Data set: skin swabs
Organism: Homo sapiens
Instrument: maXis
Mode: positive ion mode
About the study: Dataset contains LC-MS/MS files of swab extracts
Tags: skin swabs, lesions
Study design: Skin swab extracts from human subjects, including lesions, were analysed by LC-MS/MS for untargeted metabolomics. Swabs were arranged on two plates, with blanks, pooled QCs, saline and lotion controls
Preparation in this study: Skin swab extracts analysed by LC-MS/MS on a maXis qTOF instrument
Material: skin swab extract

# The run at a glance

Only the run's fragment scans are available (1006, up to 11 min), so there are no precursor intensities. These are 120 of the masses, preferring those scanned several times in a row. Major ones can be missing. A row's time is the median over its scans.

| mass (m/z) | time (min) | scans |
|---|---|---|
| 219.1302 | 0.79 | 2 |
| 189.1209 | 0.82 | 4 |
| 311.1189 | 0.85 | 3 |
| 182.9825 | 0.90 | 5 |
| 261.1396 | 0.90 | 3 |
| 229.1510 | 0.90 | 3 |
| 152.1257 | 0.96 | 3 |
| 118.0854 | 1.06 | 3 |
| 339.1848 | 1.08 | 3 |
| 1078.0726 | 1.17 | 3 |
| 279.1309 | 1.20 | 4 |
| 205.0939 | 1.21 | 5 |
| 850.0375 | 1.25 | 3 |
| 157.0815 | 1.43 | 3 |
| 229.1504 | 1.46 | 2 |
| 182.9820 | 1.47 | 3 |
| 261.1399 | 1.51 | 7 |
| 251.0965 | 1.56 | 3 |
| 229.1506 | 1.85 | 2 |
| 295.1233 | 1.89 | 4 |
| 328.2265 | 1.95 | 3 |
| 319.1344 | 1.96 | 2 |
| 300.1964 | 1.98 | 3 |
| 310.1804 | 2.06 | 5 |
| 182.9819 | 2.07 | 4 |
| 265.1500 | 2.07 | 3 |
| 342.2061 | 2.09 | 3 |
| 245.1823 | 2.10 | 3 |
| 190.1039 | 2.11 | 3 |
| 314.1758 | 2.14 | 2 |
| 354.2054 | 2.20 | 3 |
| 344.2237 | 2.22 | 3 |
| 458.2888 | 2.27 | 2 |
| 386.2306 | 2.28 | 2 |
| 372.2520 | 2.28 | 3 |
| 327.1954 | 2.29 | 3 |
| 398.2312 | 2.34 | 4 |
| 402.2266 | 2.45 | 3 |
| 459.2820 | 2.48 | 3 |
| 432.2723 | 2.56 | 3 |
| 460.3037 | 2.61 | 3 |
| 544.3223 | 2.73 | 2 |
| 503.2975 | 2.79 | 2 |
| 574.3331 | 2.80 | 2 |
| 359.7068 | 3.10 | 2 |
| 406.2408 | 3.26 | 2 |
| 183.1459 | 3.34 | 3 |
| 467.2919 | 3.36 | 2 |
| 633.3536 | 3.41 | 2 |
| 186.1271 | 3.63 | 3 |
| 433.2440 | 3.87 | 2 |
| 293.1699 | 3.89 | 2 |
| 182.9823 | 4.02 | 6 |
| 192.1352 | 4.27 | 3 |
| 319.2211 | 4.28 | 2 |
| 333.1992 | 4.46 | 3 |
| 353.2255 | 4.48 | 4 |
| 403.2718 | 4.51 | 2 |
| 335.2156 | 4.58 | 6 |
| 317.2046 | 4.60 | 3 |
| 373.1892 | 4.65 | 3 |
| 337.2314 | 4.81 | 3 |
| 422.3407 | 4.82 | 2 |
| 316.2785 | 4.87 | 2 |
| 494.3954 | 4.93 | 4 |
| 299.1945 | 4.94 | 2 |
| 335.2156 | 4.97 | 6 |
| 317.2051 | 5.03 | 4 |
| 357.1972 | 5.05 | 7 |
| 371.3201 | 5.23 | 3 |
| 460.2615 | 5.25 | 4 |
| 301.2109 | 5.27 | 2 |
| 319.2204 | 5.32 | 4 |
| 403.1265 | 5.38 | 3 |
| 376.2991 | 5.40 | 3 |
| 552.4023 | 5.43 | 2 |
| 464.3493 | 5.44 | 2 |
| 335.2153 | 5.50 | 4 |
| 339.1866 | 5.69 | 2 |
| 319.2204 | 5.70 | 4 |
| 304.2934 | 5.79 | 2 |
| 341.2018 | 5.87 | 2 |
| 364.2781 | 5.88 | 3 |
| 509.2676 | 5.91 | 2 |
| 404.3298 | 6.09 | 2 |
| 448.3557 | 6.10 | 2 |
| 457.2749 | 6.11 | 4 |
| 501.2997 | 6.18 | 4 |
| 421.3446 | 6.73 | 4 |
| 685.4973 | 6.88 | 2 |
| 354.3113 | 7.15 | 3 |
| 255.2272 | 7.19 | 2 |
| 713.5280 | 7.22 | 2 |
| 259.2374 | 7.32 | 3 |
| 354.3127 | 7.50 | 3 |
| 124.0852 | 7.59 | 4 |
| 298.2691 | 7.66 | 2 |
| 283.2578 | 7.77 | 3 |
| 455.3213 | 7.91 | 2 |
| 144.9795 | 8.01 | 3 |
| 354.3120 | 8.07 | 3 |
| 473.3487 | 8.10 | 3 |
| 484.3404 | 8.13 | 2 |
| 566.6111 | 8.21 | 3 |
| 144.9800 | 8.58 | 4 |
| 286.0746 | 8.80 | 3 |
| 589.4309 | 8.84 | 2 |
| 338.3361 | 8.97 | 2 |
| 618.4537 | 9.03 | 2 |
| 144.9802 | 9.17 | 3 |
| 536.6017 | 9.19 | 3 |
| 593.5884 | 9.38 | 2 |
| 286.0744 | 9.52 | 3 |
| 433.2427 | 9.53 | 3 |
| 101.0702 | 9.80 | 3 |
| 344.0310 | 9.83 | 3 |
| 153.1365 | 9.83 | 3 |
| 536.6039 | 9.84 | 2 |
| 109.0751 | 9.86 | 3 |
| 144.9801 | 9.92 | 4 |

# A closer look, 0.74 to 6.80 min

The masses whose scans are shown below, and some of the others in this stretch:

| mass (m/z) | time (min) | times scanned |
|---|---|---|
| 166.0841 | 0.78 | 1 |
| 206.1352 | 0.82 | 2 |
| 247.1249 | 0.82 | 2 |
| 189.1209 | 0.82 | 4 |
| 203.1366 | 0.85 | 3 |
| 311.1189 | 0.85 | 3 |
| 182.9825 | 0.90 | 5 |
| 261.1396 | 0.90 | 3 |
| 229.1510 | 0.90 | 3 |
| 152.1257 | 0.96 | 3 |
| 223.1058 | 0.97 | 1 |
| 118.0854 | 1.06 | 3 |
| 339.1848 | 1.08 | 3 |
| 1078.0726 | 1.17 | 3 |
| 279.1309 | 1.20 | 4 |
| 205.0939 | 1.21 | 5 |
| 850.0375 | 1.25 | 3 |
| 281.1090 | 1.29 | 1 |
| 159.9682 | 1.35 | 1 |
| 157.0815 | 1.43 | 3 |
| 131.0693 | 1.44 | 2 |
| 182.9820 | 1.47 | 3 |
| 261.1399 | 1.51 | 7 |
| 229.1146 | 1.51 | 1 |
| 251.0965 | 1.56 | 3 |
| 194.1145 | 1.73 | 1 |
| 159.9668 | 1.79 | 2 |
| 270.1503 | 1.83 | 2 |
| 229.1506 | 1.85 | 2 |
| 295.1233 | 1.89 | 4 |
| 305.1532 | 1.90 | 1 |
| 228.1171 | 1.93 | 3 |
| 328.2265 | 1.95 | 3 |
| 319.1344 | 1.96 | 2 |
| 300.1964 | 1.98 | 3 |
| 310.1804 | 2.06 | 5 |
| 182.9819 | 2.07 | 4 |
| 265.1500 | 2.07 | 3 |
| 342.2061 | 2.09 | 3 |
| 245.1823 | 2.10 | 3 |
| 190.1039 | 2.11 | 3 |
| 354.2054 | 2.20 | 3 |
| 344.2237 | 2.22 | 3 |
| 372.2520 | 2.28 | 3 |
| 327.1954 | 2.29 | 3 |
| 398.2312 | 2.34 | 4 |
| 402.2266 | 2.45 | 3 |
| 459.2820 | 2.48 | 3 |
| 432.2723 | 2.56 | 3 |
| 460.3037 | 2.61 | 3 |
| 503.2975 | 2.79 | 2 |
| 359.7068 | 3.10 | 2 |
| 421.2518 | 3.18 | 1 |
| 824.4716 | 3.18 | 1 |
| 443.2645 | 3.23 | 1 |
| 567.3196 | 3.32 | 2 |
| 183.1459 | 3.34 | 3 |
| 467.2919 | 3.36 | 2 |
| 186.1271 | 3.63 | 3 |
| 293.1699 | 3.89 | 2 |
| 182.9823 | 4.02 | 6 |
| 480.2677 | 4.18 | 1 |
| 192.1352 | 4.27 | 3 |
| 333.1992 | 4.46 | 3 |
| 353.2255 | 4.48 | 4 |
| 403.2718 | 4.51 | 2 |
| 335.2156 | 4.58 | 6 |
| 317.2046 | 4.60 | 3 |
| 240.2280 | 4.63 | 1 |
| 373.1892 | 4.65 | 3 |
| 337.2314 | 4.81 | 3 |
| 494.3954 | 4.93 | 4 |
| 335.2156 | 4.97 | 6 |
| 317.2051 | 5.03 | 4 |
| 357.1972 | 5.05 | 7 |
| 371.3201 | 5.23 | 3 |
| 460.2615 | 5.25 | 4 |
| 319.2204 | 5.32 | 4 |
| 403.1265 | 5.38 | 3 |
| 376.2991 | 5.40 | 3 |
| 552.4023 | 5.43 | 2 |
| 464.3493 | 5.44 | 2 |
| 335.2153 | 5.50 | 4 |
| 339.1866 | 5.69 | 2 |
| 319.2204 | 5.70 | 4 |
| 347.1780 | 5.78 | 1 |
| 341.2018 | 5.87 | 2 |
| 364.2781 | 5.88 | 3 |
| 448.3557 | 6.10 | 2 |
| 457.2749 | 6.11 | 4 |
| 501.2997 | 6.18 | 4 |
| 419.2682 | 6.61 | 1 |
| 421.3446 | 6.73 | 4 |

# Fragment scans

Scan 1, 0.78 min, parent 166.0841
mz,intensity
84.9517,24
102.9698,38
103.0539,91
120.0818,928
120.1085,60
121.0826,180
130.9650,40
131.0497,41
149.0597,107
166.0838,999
Candidate ion formulas, none certain: C9H12NO2+, score 0.65. If right, neutral C9H11NO2, [M+H]+.

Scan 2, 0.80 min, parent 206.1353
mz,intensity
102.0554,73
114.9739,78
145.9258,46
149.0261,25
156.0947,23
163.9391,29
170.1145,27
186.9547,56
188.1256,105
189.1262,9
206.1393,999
Precursor loses H2O to 188.1256, 2 H2O to 170.1145.

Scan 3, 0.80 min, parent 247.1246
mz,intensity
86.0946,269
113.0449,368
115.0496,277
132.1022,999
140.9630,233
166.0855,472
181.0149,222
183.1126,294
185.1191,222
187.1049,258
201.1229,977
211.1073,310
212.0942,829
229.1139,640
Precursor loses H2O to 229.1139, C2H4O2 to 187.1049. Low-mass fragments fit 86.0946 C5H12N+. Often a marker: 86.0946 (leucine or isoleucine immonium); isomers are possible.

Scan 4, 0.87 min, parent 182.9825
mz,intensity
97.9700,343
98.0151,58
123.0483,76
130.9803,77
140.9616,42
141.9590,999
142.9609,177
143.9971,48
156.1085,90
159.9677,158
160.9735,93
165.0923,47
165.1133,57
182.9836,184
Reads as inorganic or metal-containing ion. Confidence 0.80.

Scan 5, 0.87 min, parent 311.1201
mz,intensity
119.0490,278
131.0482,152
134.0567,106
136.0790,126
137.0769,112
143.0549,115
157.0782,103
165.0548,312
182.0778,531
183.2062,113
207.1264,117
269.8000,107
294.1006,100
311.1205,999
Precursor loses C5H7NO3 to 182.0778. [M+H]+ of C14H18N2O6; probably Glutamyltyrosine, NC(CCC(=O)NC(Cc1ccc(O)cc1)C(=O)O)C(=O)O or a near isomer. Confidence 0.73. Class: Carboxylic acids and derivatives. This scan alone may not settle the call.
Chance of each structure for C14H18N2O6 [M+H]+: Glutamyltyrosine, NC(CCC(=O)NC(Cc1ccc(O)cc1)C(=O)O)C(=O)O (0.40); alpha-Glutamyl-Tyrosine, NC(CCC(=O)O)C(=O)NC(Cc1ccc(O)cc1)C(=O)O (0.09); other (0.51)

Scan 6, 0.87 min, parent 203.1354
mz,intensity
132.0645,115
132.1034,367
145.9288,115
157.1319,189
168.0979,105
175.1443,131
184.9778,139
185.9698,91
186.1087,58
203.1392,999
Precursor loses NH3 to 186.1087, H2O + NH3 to 168.0979.

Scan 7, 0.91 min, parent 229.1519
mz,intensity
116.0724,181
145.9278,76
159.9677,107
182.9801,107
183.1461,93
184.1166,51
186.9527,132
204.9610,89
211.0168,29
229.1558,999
Precursor loses CH2O2 to 183.1461. Tentative composition C11H21N2O3+. This scan alone may not settle the call.

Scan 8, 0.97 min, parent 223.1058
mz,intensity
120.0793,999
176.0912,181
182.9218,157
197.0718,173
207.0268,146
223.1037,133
[M+H]+ of C11H14N2O3; probably Glycyl-phenylalanine, NCC(=O)NC(Cc1ccccc1)C(=O)O or a near isomer. This scan alone may not settle the call. Confidence 0.85.

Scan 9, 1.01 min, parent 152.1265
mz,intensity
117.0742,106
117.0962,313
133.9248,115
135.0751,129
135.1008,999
Precursor loses NH3 to 135.1008. Low-mass fragments fit 135.1008 C6H15O3+.

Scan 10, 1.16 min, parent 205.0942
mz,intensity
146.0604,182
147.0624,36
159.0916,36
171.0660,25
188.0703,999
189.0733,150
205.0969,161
C11H13N2O2+; most likely C11H12N2O2 as [M+H]+. No structure assigned. Confidence 0.82.
Chance of each structure for C11H12N2O2 [M+H]+: 2-(1H-indol-3-ylmethylamino)acetic acid, O=C(O)CNCc1c[nH]c2ccccc12 (0.13); Tryptophan, NC(Cc1c[nH]c2ccccc12)C(=O)O (0.05); other (0.82)

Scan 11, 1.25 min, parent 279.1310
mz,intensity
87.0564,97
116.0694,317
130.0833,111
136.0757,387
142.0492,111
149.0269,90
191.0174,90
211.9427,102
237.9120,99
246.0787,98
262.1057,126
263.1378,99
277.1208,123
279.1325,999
Precursor loses NH3 to 262.1057. [M+H]+ of C14H18N2O4; a weak lead is tyrosyl-proline, NC(Cc1ccc(O)cc1)C(=O)N1CCCC1C(=O)O or something close to it. This scan alone may not settle the call. Confidence 0.58.
Chance of each structure for C14H18N2O4 [M+H]+: tyrosyl-proline, NC(Cc1ccc(O)cc1)C(=O)N1CCCC1C(=O)O (0.31); other (0.69)

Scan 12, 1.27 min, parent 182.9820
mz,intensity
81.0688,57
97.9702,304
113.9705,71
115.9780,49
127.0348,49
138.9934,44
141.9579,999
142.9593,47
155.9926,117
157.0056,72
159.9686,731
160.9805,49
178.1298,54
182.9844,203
Reads as inorganic or metal-containing ion. Confidence 0.80.

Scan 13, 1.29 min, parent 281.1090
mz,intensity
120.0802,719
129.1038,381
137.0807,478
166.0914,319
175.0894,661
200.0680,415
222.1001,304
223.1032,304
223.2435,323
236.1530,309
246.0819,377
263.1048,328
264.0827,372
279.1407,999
Precursor loses NH3 to 264.0827. Low-mass fragments fit 129.1038 C6H13N2O+.

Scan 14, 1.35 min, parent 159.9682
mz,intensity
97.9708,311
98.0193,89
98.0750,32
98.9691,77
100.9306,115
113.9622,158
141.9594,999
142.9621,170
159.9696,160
Reads as inorganic or metal-containing ion. Confidence 0.80.

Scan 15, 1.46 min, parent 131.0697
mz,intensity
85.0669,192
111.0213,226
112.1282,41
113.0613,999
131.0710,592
C6H11O3+; most likely C6H10O3 as [M+H]+. No structure assigned. Confidence 0.89.
Chance of each structure for C6H10O3 [M+H]+: 4-[(1S)-1-hydroxyethyl]-3-methyloxetan-2-one, CC(O)C1OC(=O)C1C (0.33); 3-Oxohexanoic acid, CCCC(=O)CC(=O)O (0.03); 4-ethyl-5-methyldioxolan-3-one, CCC1C(=O)OOC1C (0.03); other (0.61)

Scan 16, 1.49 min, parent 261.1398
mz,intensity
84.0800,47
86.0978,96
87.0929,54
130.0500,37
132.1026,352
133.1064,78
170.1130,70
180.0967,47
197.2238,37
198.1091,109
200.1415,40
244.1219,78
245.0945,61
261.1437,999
Low-mass fragments fit 87.0929 C4H11N2+, 86.0978 C5H12N+, 84.0800 C5H10N+. Often a marker: 86.0978 (leucine or isoleucine immonium); isomers are possible.

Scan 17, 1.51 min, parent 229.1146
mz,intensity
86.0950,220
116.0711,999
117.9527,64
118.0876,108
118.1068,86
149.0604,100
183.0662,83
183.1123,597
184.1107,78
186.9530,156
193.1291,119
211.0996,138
Low-mass fragments fit 118.0876 C5H12NO2+, 116.0711 C5H10NO2+, 86.0950 C5H12N+. Often a marker: 86.0950 (leucine or isoleucine immonium); isomers are possible.

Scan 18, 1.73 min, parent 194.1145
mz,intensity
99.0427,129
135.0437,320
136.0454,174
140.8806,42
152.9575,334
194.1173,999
Tentative composition C9H17NNaO2+. This ion alone may not settle the call.

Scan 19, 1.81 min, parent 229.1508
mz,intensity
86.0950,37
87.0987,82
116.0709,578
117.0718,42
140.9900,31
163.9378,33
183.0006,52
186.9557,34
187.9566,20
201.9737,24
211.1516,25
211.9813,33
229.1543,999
Low-mass fragments fit 86.0950 C5H12N+.

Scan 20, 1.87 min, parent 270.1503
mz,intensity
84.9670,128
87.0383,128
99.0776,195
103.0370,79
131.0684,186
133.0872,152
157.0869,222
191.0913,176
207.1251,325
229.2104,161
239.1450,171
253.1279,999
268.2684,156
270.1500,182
Candidate ion formulas, none certain: C14H24NO2S+, score 0.11.

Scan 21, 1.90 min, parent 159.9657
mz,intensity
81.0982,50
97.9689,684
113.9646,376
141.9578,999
Reads as inorganic or metal-containing ion. This scan alone may not settle the call. Confidence 0.77.

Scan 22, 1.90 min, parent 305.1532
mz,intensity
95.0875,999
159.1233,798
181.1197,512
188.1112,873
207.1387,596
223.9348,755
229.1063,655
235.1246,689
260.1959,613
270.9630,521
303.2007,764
Tentative composition C12H26NaO7+. This ion alone may not settle the call. Much of the strong signal is not assigned to this ion.

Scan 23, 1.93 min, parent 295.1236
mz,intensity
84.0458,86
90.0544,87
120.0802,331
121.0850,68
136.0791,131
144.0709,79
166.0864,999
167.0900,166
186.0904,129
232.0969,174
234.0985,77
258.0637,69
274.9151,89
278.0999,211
Low-mass fragments fit 90.0544 C3H8NO2+, 84.0458 C4H6NO+. Candidate ion formulas, none certain: C9H19N4O7+, score 0.38.

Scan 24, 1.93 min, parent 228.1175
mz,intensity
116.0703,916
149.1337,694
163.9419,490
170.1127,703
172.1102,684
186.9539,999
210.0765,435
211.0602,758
Composition C9H19NNaO4+; not identified further. This ion alone may not settle the call.

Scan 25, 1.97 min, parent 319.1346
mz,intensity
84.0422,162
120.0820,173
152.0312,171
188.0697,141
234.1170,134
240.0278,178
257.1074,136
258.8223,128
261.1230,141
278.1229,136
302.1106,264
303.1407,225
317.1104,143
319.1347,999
Precursor loses NH3 to 302.1106.

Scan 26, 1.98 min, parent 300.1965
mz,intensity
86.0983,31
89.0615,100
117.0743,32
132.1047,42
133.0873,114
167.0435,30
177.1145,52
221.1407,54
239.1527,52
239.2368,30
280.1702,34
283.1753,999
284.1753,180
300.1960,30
Tentative composition C19H26NO2+. Much of the strong signal is not assigned to this ion.

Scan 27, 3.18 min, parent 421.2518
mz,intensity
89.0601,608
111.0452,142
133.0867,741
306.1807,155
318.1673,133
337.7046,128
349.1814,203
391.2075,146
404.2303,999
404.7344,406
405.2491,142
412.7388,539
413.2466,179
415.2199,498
Low-mass fragments fit 89.0601 C4H9O2+. Often a marker: 89.0601 (polyethylene glycol unit); isomers are possible.

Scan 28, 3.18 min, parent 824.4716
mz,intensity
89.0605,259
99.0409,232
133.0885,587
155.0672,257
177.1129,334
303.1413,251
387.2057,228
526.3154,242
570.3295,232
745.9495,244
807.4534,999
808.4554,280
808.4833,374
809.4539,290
Low-mass fragments fit 89.0605 C4H9O2+. Often a marker: 89.0605 (polyethylene glycol unit); isomers are possible.

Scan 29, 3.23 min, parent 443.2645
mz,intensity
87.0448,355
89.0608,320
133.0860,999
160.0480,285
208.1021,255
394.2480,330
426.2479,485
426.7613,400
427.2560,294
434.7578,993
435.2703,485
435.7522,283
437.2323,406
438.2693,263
Low-mass fragments fit 89.0608 C4H9O2+, 87.0448 C4H7O2+. Often a marker: 89.0608 (polyethylene glycol unit); isomers are possible.

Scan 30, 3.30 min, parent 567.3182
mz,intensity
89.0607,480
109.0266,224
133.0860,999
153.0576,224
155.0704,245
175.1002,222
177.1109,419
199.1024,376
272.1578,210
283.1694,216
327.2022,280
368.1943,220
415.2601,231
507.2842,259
Tentative composition C25H52NaO10S+. This spectrum alone may not be enough to confirm it.

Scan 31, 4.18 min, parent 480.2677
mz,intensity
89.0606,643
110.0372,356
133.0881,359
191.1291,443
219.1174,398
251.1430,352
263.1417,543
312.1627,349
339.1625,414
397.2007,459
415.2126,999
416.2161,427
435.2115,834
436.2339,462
Precursor loses C2H7N to 435.2115. Low-mass fragments fit 89.0606 C4H9O2+. Often a marker: 89.0606 (polyethylene glycol unit); isomers are possible.

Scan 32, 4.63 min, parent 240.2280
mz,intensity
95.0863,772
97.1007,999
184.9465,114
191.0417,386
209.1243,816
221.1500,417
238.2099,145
Unknown.

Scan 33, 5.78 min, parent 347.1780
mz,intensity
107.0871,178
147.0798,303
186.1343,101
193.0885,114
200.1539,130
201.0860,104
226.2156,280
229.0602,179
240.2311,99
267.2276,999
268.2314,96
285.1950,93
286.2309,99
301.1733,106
Precursor loses CH2O2 to 301.1733. Low-mass fragments fit 107.0871 C8H11+.

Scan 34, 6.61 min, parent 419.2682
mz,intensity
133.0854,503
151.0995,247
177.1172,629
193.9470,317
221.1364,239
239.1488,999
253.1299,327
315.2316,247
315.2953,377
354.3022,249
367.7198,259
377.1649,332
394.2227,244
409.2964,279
No annotation.

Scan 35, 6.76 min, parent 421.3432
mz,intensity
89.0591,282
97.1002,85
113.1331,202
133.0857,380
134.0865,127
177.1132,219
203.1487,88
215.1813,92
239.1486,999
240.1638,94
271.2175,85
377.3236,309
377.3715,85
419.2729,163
Low-mass fragments fit 113.1331 C8H17+, 97.1002 C7H13+, 89.0591 C4H9O2+. Often a marker: 89.0591 (polyethylene glycol unit); isomers are possible.

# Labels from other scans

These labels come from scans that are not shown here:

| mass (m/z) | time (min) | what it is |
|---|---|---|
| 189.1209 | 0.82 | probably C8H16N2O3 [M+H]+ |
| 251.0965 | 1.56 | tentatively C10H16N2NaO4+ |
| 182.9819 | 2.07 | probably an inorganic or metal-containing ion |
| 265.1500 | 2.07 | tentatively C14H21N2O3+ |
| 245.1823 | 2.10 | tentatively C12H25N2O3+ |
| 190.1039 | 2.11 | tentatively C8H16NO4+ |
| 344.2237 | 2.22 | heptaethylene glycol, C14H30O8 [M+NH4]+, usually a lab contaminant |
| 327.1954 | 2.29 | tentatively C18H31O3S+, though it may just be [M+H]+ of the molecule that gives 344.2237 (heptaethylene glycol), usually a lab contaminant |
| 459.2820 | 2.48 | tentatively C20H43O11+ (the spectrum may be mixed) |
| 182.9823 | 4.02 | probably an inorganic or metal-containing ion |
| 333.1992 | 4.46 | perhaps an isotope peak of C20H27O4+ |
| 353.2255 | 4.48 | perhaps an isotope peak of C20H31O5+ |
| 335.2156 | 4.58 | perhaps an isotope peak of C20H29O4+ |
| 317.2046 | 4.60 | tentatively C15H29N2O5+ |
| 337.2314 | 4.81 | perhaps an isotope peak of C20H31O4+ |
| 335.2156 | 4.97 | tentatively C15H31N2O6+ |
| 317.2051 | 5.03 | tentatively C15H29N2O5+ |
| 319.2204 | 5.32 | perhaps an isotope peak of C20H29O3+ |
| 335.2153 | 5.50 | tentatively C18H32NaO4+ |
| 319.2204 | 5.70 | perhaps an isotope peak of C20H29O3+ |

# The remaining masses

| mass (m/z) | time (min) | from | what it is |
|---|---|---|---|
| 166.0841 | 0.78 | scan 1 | unassigned |
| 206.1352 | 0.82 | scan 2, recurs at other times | unassigned (perhaps background, or a peak's tail) |
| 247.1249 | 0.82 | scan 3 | unassigned |
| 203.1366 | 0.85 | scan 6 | unassigned |
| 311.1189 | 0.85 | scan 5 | likely Glutamyltyrosine or an isomer, C14H18N2O6 [M+H]+ |
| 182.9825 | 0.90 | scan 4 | probably an inorganic or metal-containing ion |
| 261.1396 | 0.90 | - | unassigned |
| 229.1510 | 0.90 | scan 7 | tentatively C11H21N2O3+ |
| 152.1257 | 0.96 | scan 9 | unassigned |
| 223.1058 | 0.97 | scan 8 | likely Glycyl-phenylalanine or an isomer, C11H14N2O3 [M+H]+ |
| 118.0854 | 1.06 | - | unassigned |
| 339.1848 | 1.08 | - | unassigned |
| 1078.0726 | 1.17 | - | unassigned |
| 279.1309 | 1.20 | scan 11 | tentatively tyrosyl-proline or an isomer, C14H18N2O4 [M+H]+ |
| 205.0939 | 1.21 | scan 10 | probably C11H12N2O2 [M+H]+ |
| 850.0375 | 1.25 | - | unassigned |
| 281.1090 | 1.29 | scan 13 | unassigned |
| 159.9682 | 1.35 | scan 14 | probably an inorganic or metal-containing ion |
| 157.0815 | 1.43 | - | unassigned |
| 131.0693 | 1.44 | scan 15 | probably C6H10O3 [M+H]+ |
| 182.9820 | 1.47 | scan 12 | probably an inorganic or metal-containing ion |
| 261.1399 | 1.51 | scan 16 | unassigned |
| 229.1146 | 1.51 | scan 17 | unassigned |
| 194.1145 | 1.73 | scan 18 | tentatively C9H17NNaO2+ |
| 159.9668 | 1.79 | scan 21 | probably an inorganic or metal-containing ion |
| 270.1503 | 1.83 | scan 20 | unassigned |
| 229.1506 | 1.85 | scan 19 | unassigned |
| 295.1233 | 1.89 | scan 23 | unassigned |
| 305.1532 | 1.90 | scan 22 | tentatively C12H26NaO7+ (the spectrum may be mixed) |
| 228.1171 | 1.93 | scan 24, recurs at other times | probably C9H19NNaO4+ (perhaps background, or a peak's tail) |
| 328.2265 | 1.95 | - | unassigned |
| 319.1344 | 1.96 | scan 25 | unassigned |
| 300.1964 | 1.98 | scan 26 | tentatively C19H26NO2+ (the spectrum may be mixed) |
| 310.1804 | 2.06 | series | probably an ethoxylated polymer, one of a series with steps of C2H4O |
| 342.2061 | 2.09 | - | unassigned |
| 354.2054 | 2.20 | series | probably an ethoxylated polymer, one of a series with steps of C2H4O |
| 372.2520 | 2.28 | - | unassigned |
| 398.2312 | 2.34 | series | probably an ethoxylated polymer, one of a series with steps of C2H4O |
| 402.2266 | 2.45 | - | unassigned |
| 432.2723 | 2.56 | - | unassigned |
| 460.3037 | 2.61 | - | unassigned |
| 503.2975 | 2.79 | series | probably an ethoxylated polymer, one of a series with steps of C2H4O |
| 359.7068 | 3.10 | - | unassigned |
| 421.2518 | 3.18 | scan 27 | unassigned |
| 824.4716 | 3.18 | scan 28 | unassigned |
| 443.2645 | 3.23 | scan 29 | unassigned |
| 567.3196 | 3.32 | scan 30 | tentatively C25H52NaO10S+ |
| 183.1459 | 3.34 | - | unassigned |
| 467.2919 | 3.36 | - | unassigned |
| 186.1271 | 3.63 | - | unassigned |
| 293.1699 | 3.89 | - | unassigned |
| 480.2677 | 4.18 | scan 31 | unassigned |
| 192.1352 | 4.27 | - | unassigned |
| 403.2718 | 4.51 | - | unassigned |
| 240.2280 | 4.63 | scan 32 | unassigned |
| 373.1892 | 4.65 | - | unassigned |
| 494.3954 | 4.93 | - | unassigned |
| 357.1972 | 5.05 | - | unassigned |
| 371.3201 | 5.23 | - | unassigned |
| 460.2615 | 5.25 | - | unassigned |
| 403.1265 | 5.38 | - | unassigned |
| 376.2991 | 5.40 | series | probably an ethoxylated polymer, one of a series with steps of C2H4O |
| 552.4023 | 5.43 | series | probably an ethoxylated polymer, one of a series with steps of C2H4O |
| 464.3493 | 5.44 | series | probably an ethoxylated polymer, one of a series with steps of C2H4O |
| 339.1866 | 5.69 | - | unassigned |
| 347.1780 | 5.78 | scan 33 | unassigned |
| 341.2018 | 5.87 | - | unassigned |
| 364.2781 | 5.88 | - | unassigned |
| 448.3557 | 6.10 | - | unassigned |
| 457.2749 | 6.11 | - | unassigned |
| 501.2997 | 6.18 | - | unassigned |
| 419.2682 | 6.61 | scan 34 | unassigned |
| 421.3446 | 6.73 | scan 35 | unassigned |